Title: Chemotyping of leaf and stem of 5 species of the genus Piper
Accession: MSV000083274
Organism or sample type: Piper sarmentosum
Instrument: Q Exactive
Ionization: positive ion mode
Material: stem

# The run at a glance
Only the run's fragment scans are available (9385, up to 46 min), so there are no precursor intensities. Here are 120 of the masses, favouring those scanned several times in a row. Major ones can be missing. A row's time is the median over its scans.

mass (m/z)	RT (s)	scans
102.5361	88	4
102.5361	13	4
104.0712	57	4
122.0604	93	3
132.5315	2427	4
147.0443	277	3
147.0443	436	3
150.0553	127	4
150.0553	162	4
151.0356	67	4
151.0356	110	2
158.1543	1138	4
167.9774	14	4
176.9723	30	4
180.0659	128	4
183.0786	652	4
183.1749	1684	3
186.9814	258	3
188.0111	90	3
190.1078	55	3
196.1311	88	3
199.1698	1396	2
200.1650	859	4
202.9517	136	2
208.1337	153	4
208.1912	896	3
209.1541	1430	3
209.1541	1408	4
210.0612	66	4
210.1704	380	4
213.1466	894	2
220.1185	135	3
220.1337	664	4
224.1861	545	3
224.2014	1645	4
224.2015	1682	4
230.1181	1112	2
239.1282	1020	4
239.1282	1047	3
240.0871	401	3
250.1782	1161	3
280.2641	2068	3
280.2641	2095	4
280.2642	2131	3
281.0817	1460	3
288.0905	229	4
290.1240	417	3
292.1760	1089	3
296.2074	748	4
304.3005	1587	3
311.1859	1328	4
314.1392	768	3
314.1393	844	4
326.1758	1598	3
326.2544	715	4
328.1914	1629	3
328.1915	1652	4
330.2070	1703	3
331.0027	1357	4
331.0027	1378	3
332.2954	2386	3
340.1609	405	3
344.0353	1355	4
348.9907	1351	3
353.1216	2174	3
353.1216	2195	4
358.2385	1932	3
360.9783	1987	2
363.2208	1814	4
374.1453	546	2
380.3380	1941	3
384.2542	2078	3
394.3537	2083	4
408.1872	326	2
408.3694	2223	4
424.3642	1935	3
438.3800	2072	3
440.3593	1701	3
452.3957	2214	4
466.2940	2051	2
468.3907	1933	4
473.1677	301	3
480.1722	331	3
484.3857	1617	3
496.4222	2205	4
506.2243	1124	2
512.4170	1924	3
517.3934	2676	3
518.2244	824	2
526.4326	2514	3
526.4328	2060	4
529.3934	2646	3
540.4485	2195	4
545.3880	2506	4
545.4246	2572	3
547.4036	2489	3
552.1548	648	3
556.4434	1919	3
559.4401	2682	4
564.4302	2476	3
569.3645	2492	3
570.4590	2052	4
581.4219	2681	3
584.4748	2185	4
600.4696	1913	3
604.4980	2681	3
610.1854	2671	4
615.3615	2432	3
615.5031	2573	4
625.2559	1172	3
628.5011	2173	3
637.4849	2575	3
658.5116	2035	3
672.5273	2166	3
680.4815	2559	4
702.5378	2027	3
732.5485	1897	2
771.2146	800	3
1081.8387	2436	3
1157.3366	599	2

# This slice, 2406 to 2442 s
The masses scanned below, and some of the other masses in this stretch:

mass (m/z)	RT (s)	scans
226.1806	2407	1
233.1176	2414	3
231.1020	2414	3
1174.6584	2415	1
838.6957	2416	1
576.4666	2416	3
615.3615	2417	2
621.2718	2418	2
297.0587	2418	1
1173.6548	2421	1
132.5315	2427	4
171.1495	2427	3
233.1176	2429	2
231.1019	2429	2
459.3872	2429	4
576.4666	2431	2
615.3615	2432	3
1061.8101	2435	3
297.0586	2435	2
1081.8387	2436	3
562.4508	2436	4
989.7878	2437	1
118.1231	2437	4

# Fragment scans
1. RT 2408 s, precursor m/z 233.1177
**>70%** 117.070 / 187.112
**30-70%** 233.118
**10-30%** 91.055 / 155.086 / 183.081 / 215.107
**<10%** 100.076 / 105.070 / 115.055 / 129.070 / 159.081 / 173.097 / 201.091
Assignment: Dihydrokavain, C14H16O3, [M+H]+, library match (level 2). SMILES COC1=CC(=O)OC(CCc2ccccc2)C1 A positional isomer or stereoisomer could give the same spectrum. (Phenylpropanoids and polyketides > Kavalactones).
Assigned peaks:
91.055: C7H7+ benzyl/tropylium
105.070: C8H9+ from *CCc1ccccc1
115.055: C9H7+
117.070: C9H9+
129.070: C10H9+
155.086: C12H11+
159.081: C11H11O+
173.097: C12H13O+
183.081: C13H11O+
187.112: C13H15O+
201.091: C13H13O2+
215.107: C14H15O2+
233.118: C14H17O3+ (precursor)

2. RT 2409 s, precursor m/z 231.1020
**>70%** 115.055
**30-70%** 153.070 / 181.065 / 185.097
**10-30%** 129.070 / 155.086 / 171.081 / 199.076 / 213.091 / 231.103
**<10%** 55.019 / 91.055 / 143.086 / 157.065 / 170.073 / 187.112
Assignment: Kawain, C14H14O3, [M+H]+, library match (level 2). SMILES COC1=CC(=O)OC(C=Cc2ccccc2)C1 Regioisomers cannot be ruled out by MS2. (Kavalactones).
Assigned peaks:
55.019: C3H3O+
91.055: C7H7+ benzyl/tropylium
115.055: C9H7+
129.070: C10H9+
143.086: C11H11+
153.070: C12H9+
155.086: C12H11+
157.065: C11H9O+
171.081: C12H11O+
181.065: C13H9O+
185.097: C13H13O+
187.112: C13H15O+
199.076: C13H11O2+
213.091: C14H13O2+
231.103: C14H15O3+ (precursor)

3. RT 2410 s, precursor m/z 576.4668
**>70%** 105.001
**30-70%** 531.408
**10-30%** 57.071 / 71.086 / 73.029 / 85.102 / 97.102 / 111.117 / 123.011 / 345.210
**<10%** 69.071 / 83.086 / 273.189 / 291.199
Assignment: C32H66NO5S+; most likely C32H62O5S as [M+NH4]+. No structure assigned. (p = 0.90). Class: Carboxylic acids and derivatives.
Assigned peaks:
57.071: C4H9+
69.071: C5H9+
71.086: C5H11+
73.029: C3H5O2+
83.086: C6H11+
85.102: C6H13+
97.102: C7H13+
105.001: C3H5O2S+
111.117: C8H15+
123.011: C3H7O3S+
273.189: C15H29O2S+
291.199: C15H31O3S+
531.408: C30H59O5S+
Ranked candidates for C32H62O5S [M+NH4]+:
CCCCCCCCCCCCCCOC(=O)CCS(=O)CCC(=O)OCCCCCCCCCCCC (in silico) (20%)
not listed (80%)

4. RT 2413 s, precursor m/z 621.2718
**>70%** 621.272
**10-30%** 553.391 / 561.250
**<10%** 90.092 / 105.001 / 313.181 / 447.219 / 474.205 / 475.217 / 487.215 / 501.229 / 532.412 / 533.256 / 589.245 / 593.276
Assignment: Precursor loses CO to 593.276, C2H4O2 to 561.250. Low-mass fragments fit 90.092 C4H12NO+.

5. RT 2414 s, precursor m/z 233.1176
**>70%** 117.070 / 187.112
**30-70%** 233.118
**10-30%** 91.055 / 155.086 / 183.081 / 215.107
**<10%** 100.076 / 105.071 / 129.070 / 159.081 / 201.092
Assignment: [M+H]+, C14H16O3, c1ccc(CCC2CC(OC)=CC(=O)O2)cc1, Dihydrokavain [level 2] A positional isomer or stereoisomer could give the same spectrum.
Assigned peaks:
91.055: C7H7+ benzyl/tropylium
105.071: C8H9+ from *CCc1ccccc1
117.070: C9H9+
129.070: C10H9+
155.086: C12H11+
159.081: C11H11O+
183.081: C13H11O+
187.112: C13H15O+
201.092: C13H13O2+
215.107: C14H15O2+
233.118: C14H17O3+ (precursor)

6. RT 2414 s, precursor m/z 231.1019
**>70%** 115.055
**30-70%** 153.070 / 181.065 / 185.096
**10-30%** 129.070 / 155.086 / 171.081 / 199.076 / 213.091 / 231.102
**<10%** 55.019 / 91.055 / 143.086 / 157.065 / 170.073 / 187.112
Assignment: C14H14O3, seen as [M+H]+. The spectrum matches Kawain, COC1=CC(=O)OC(C=Cc2ccccc2)C1 (MSI level 2). A positional isomer or stereoisomer could give the same spectrum. Class: Phenylpropanoids and polyketides / Kavalactones.
Assigned peaks:
55.019: C3H3O+
91.055: C7H7+ benzyl/tropylium
115.055: C9H7+
129.070: C10H9+
143.086: C11H11+
153.070: C12H9+
155.086: C12H11+
157.065: C11H9O+
171.081: C12H11O+
181.065: C13H9O+
185.096: C13H13O+
187.112: C13H15O+
199.076: C13H11O2+
213.091: C14H13O2+
231.102: C14H15O3+ (precursor)

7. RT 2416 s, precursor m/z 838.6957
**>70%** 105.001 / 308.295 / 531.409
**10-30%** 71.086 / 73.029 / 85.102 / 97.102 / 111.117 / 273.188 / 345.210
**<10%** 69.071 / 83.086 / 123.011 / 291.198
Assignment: Low-mass fragments fit 111.117 C8H15+, 97.102 C7H13+.

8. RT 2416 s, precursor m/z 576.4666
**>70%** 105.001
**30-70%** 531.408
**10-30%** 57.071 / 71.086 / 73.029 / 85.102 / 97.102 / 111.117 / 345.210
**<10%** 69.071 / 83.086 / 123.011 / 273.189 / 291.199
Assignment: C32H66NO5S+; most likely C32H62O5S as [M+NH4]+. No structure assigned. (p = 0.90). Class: Carboxylic acids and derivatives.
Assigned peaks:
57.071: C4H9+
69.071: C5H9+
71.086: C5H11+
73.029: C3H5O2+
83.086: C6H11+
85.102: C6H13+
97.102: C7H13+
105.001: C3H5O2S+
111.117: C8H15+
123.011: C3H7O3S+
273.189: C15H29O2S+
291.199: C15H31O3S+
531.408: C30H59O5S+
Ranked candidates for C32H62O5S [M+NH4]+:
CCCCCCCCCCCCCCOC(=O)CCS(=O)CCC(=O)OCCCCCCCCCCCC (in silico) (20%)
not listed (80%)

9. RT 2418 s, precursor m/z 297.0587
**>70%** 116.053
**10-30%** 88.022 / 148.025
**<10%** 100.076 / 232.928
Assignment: Putatively Disulfiram (C10H20N2S4, [M+H]+): CCN(CC)C(=S)SSC(=S)N(CC)CC

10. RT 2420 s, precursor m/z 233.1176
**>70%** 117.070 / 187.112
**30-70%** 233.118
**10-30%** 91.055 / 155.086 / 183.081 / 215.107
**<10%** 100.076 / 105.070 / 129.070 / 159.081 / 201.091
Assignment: [M+H]+, C14H16O3, COC1=CC(=O)OC(CCc2ccccc2)C1, Dihydrokavain [level 2].
Assigned peaks:
91.055: C7H7+ benzyl/tropylium
105.070: C8H9+ from *CCc1ccccc1
117.070: C9H9+
129.070: C10H9+
155.086: C12H11+
159.081: C11H11O+
183.081: C13H11O+
187.112: C13H15O+
201.091: C13H13O2+
215.107: C14H15O2+
233.118: C14H17O3+ (precursor)

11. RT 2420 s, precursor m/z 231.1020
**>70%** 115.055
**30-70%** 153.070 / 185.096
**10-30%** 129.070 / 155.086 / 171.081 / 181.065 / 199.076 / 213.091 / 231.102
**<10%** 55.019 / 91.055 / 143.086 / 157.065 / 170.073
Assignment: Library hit: Kawain; C14H14O3; [M+H]+; COC1=CC(=O)OC(C=Cc2ccccc2)C1. A positional isomer or stereoisomer could give the same spectrum.
Assigned peaks:
55.019: C3H3O+
91.055: C7H7+ benzyl/tropylium
115.055: C9H7+
129.070: C10H9+
143.086: C11H11+
153.070: C12H9+
155.086: C12H11+
157.065: C11H9O+
171.081: C12H11O+
181.065: C13H9O+
185.096: C13H13O+
199.076: C13H11O2+
213.091: C14H13O2+
231.102: C14H15O3+ (precursor)

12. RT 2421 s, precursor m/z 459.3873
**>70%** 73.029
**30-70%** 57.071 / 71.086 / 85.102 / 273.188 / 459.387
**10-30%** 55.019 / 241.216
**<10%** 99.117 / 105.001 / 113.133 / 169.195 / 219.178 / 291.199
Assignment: Low-mass fragments fit 169.195 C12H25+, 99.117 C7H15+, 85.102 C6H13+.

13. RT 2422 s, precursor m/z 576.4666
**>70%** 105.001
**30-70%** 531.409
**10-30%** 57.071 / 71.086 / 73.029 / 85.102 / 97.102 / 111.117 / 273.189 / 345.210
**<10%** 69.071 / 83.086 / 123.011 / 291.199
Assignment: C32H66NO5S+; most likely C32H62O5S as [M+NH4]+. No structure assigned. (p = 0.90). Class: Carboxylic acids and derivatives.
Assigned peaks:
57.071: C4H9+
69.071: C5H9+
71.086: C5H11+
73.029: C3H5O2+
83.086: C6H11+
85.102: C6H13+
97.102: C7H13+
105.001: C3H5O2S+
111.117: C8H15+
123.011: C3H7O3S+
273.189: C15H29O2S+
291.199: C15H31O3S+
531.409: C30H59O5S+
Ranked candidates for C32H62O5S [M+NH4]+:
CCCCCCCCCCCCCCOC(=O)CCS(=O)CCC(=O)OCCCCCCCCCCCC (in silico) (20%)
not listed (80%)

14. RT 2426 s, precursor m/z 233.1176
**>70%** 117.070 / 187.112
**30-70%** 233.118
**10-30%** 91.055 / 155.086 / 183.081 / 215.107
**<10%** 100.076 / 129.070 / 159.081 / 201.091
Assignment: Putatively Dihydrokavain (C14H16O3, [M+H]+): COC1=CC(=O)OC(CCc2ccccc2)C1. Belongs to Phenylpropanoids and polyketides > Kavalactones.
Assigned peaks:
91.055: C7H7+ benzyl/tropylium
117.070: C9H9+
129.070: C10H9+
155.086: C12H11+
159.081: C11H11O+
183.081: C13H11O+
187.112: C13H15O+
201.091: C13H13O2+
215.107: C14H15O2+
233.118: C14H17O3+ (precursor)

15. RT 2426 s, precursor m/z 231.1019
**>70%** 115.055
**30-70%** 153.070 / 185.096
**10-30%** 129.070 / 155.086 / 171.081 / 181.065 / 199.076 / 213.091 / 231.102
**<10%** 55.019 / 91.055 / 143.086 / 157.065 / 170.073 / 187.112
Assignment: Kawain, C14H14O3, [M+H]+, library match (level 2). SMILES C1(C=Cc2ccccc2)CC(OC)=CC(=O)O1. Compound class: Kavalactones.
Assigned peaks:
55.019: C3H3O+
91.055: C7H7+ benzyl/tropylium
115.055: C9H7+
129.070: C10H9+
143.086: C11H11+
153.070: C12H9+
155.086: C12H11+
157.065: C11H9O+
171.081: C12H11O+
181.065: C13H9O+
185.096: C13H13O+
187.112: C13H15O+
199.076: C13H11O2+
213.091: C14H13O2+
231.102: C14H15O3+ (precursor)

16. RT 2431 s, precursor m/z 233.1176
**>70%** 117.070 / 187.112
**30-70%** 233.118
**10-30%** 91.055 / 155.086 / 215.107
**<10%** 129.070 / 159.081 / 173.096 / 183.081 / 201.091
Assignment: Dihydrokavain, C14H16O3, [M+H]+, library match (level 2). SMILES COC1=CC(=O)OC(CCc2ccccc2)C1. Class: Phenylpropanoids and polyketides / Kavalactones.
Assigned peaks:
91.055: C7H7+ benzyl/tropylium
117.070: C9H9+
129.070: C10H9+
155.086: C12H11+
159.081: C11H11O+
173.096: C12H13O+
183.081: C13H11O+
187.112: C13H15O+
201.091: C13H13O2+
215.107: C14H15O2+
233.118: C14H17O3+ (precursor)

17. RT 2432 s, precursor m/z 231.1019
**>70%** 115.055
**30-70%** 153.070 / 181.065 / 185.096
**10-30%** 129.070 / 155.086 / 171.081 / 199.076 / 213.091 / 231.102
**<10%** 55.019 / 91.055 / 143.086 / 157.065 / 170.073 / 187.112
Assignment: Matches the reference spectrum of Kawain. Formula C14H14O3, ion [M+H]+, structure COC1=CC(=O)OC(C=Cc2ccccc2)C1. Belongs to Phenylpropanoids and polyketides > Kavalactones.
Assigned peaks:
55.019: C3H3O+
91.055: C7H7+ benzyl/tropylium
115.055: C9H7+
129.070: C10H9+
143.086: C11H11+
153.070: C12H9+
155.086: C12H11+
157.065: C11H9O+
171.081: C12H11O+
181.065: C13H9O+
185.096: C13H13O+
187.112: C13H15O+
199.076: C13H11O2+
213.091: C14H13O2+
231.102: C14H15O3+ (precursor)

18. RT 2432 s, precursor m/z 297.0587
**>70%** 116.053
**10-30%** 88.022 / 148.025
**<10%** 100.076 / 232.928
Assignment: Disulfiram, C10H20N2S4, [M+H]+, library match (level 2). SMILES CCN(CC)C(=S)SSC(=S)N(CC)CC

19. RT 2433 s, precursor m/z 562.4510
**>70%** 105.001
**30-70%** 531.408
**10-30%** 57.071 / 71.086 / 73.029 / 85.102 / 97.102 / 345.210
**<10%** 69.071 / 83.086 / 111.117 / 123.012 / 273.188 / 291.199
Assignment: C31H64NO5S+; most likely C31H60O5S as [M+NH4]+. No structure assigned. (p = 0.71).
Assigned peaks:
57.071: C4H9+
69.071: C5H9+
71.086: C5H11+
73.029: C3H5O2+
83.086: C6H11+
85.102: C6H13+
97.102: C7H13+
105.001: C3H5O2S+
111.117: C8H15+
123.012: C3H7O3S+
273.188: C15H29O2S+
291.199: C15H31O3S+
531.408: C30H59O5S+

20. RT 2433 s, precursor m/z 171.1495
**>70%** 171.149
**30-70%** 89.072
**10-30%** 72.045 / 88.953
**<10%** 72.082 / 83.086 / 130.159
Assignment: [M+H]+ of C9H18N2O; a weak lead is 3-Cyclohexyl-1,1-dimethylurea, CN(C)C(=O)NC1CCCCC1 or something close to it. (p = 0.56).
Assigned peaks:
72.045: C3H6NO+
72.082: C4H10N+
83.086: C6H11+
89.072: C3H9N2O+
171.149: C9H19N2O+ (precursor)
Ranked candidates for C9H18N2O [M+H]+:
3-Cyclohexyl-1,1-dimethylurea, CN(C)C(=O)NC1CCCCC1 (46%)
not listed (54%)

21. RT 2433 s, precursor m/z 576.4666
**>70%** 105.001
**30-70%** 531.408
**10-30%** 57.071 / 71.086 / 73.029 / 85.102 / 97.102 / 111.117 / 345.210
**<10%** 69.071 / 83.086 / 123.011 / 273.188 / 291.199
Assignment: C32H66NO5S+; most likely C32H62O5S as [M+NH4]+. No structure assigned. (p = 0.90). Class: Carboxylic acids and derivatives.
Assigned peaks:
57.071: C4H9+
69.071: C5H9+
71.086: C5H11+
73.029: C3H5O2+
83.086: C6H11+
85.102: C6H13+
97.102: C7H13+
105.001: C3H5O2S+
111.117: C8H15+
123.011: C3H7O3S+
273.188: C15H29O2S+
291.199: C15H31O3S+
531.408: C30H59O5S+
Ranked candidates for C32H62O5S [M+NH4]+:
CCCCCCCCCCCCCCOC(=O)CCS(=O)CCC(=O)OCCCCCCCCCCCC (in silico) (20%)
not listed (80%)

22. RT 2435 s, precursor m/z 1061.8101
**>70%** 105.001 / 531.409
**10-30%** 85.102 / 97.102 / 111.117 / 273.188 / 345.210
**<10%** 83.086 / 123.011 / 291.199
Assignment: Ion formula probably C60H117O10S2+. (p = 0.58).
Assigned peaks:
83.086: C6H11+
85.102: C6H13+
97.102: C7H13+
105.001: C3H5O2S+
111.117: C8H15+
123.011: C3H7O3S+
273.188: C15H29O2S+
291.199: C15H31O3S+
345.210: C18H33O4S+

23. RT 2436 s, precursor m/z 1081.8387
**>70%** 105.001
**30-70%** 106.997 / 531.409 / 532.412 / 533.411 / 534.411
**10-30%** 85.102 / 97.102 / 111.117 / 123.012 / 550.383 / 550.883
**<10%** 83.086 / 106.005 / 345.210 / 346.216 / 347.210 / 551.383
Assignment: Low-mass fragments fit 111.117 C8H15+, 97.102 C7H13+, 85.102 C6H13+.

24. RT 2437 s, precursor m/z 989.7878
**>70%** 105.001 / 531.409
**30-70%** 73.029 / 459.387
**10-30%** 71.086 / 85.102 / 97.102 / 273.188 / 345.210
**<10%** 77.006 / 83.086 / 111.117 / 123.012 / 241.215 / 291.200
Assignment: Low-mass fragments fit 111.117 C8H15+, 97.102 C7H13+, 85.102 C6H13+.

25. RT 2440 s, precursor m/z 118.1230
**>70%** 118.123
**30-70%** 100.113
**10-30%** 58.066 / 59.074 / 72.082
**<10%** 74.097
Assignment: [M+H]+ of C6H15NO, probably N,N-Diethylethanolamine, CCN(CC)CCO. (p = 0.80). Class: Organonitrogen compounds.
Assigned peaks:
58.066: C3H8N+
72.082: C4H10N+
74.097: C4H12N+
100.113: C6H14N+
118.123: C6H16NO+ (precursor)
Ranked candidates for C6H15NO [M+H]+:
N,N-Diethylethanolamine, CCN(CC)CCO (80%)
not listed (20%)

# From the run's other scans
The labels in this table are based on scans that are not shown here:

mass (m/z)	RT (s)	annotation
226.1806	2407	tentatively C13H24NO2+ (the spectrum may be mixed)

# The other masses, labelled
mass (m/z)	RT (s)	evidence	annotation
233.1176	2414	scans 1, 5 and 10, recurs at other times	putatively Dihydrokavain, C14H16O3 [M+H]+ (perhaps background, or a peak's tail)
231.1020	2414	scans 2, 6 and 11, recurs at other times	putatively Kawain, C14H14O3 [M+H]+ (perhaps background, or a peak's tail)
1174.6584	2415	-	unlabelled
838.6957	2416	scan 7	unlabelled
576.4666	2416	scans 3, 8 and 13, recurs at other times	probably C32H62O5S [M+NH4]+ (perhaps background, or a peak's tail)
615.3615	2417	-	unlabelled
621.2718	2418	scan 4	unlabelled
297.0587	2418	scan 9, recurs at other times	putatively Disulfiram, C10H20N2S4 [M+H]+ (perhaps background, or a peak's tail)
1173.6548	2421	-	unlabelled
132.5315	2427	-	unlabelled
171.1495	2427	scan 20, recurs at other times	tentatively 3-Cyclohexyl-1,1-dimethylurea or an isomer, C9H18N2O [M+H]+ (perhaps background, or a peak's tail)
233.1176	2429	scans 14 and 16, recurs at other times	putatively Dihydrokavain, C14H16O3 [M+H]+ (perhaps background, or a peak's tail)
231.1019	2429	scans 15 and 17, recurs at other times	putatively Kawain, C14H14O3 [M+H]+ (perhaps background, or a peak's tail)
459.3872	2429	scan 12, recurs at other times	unlabelled (perhaps background, or a peak's tail)
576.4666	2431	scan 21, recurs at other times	probably C32H62O5S [M+NH4]+ (perhaps background, or a peak's tail)
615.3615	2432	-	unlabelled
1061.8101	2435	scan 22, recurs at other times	tentatively C60H117O10S2+ (perhaps background, or a peak's tail)
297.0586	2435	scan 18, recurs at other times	putatively Disulfiram, C10H20N2S4 [M+H]+ (perhaps background, or a peak's tail)
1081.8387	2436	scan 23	unlabelled
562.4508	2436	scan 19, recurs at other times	probably C31H60O5S [M+NH4]+ (perhaps background, or a peak's tail)
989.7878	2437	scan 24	unlabelled
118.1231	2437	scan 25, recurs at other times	likely N,N-Diethylethanolamine, C6H15NO [M+H]+, usually a lab contaminant (perhaps background, or a peak's tail)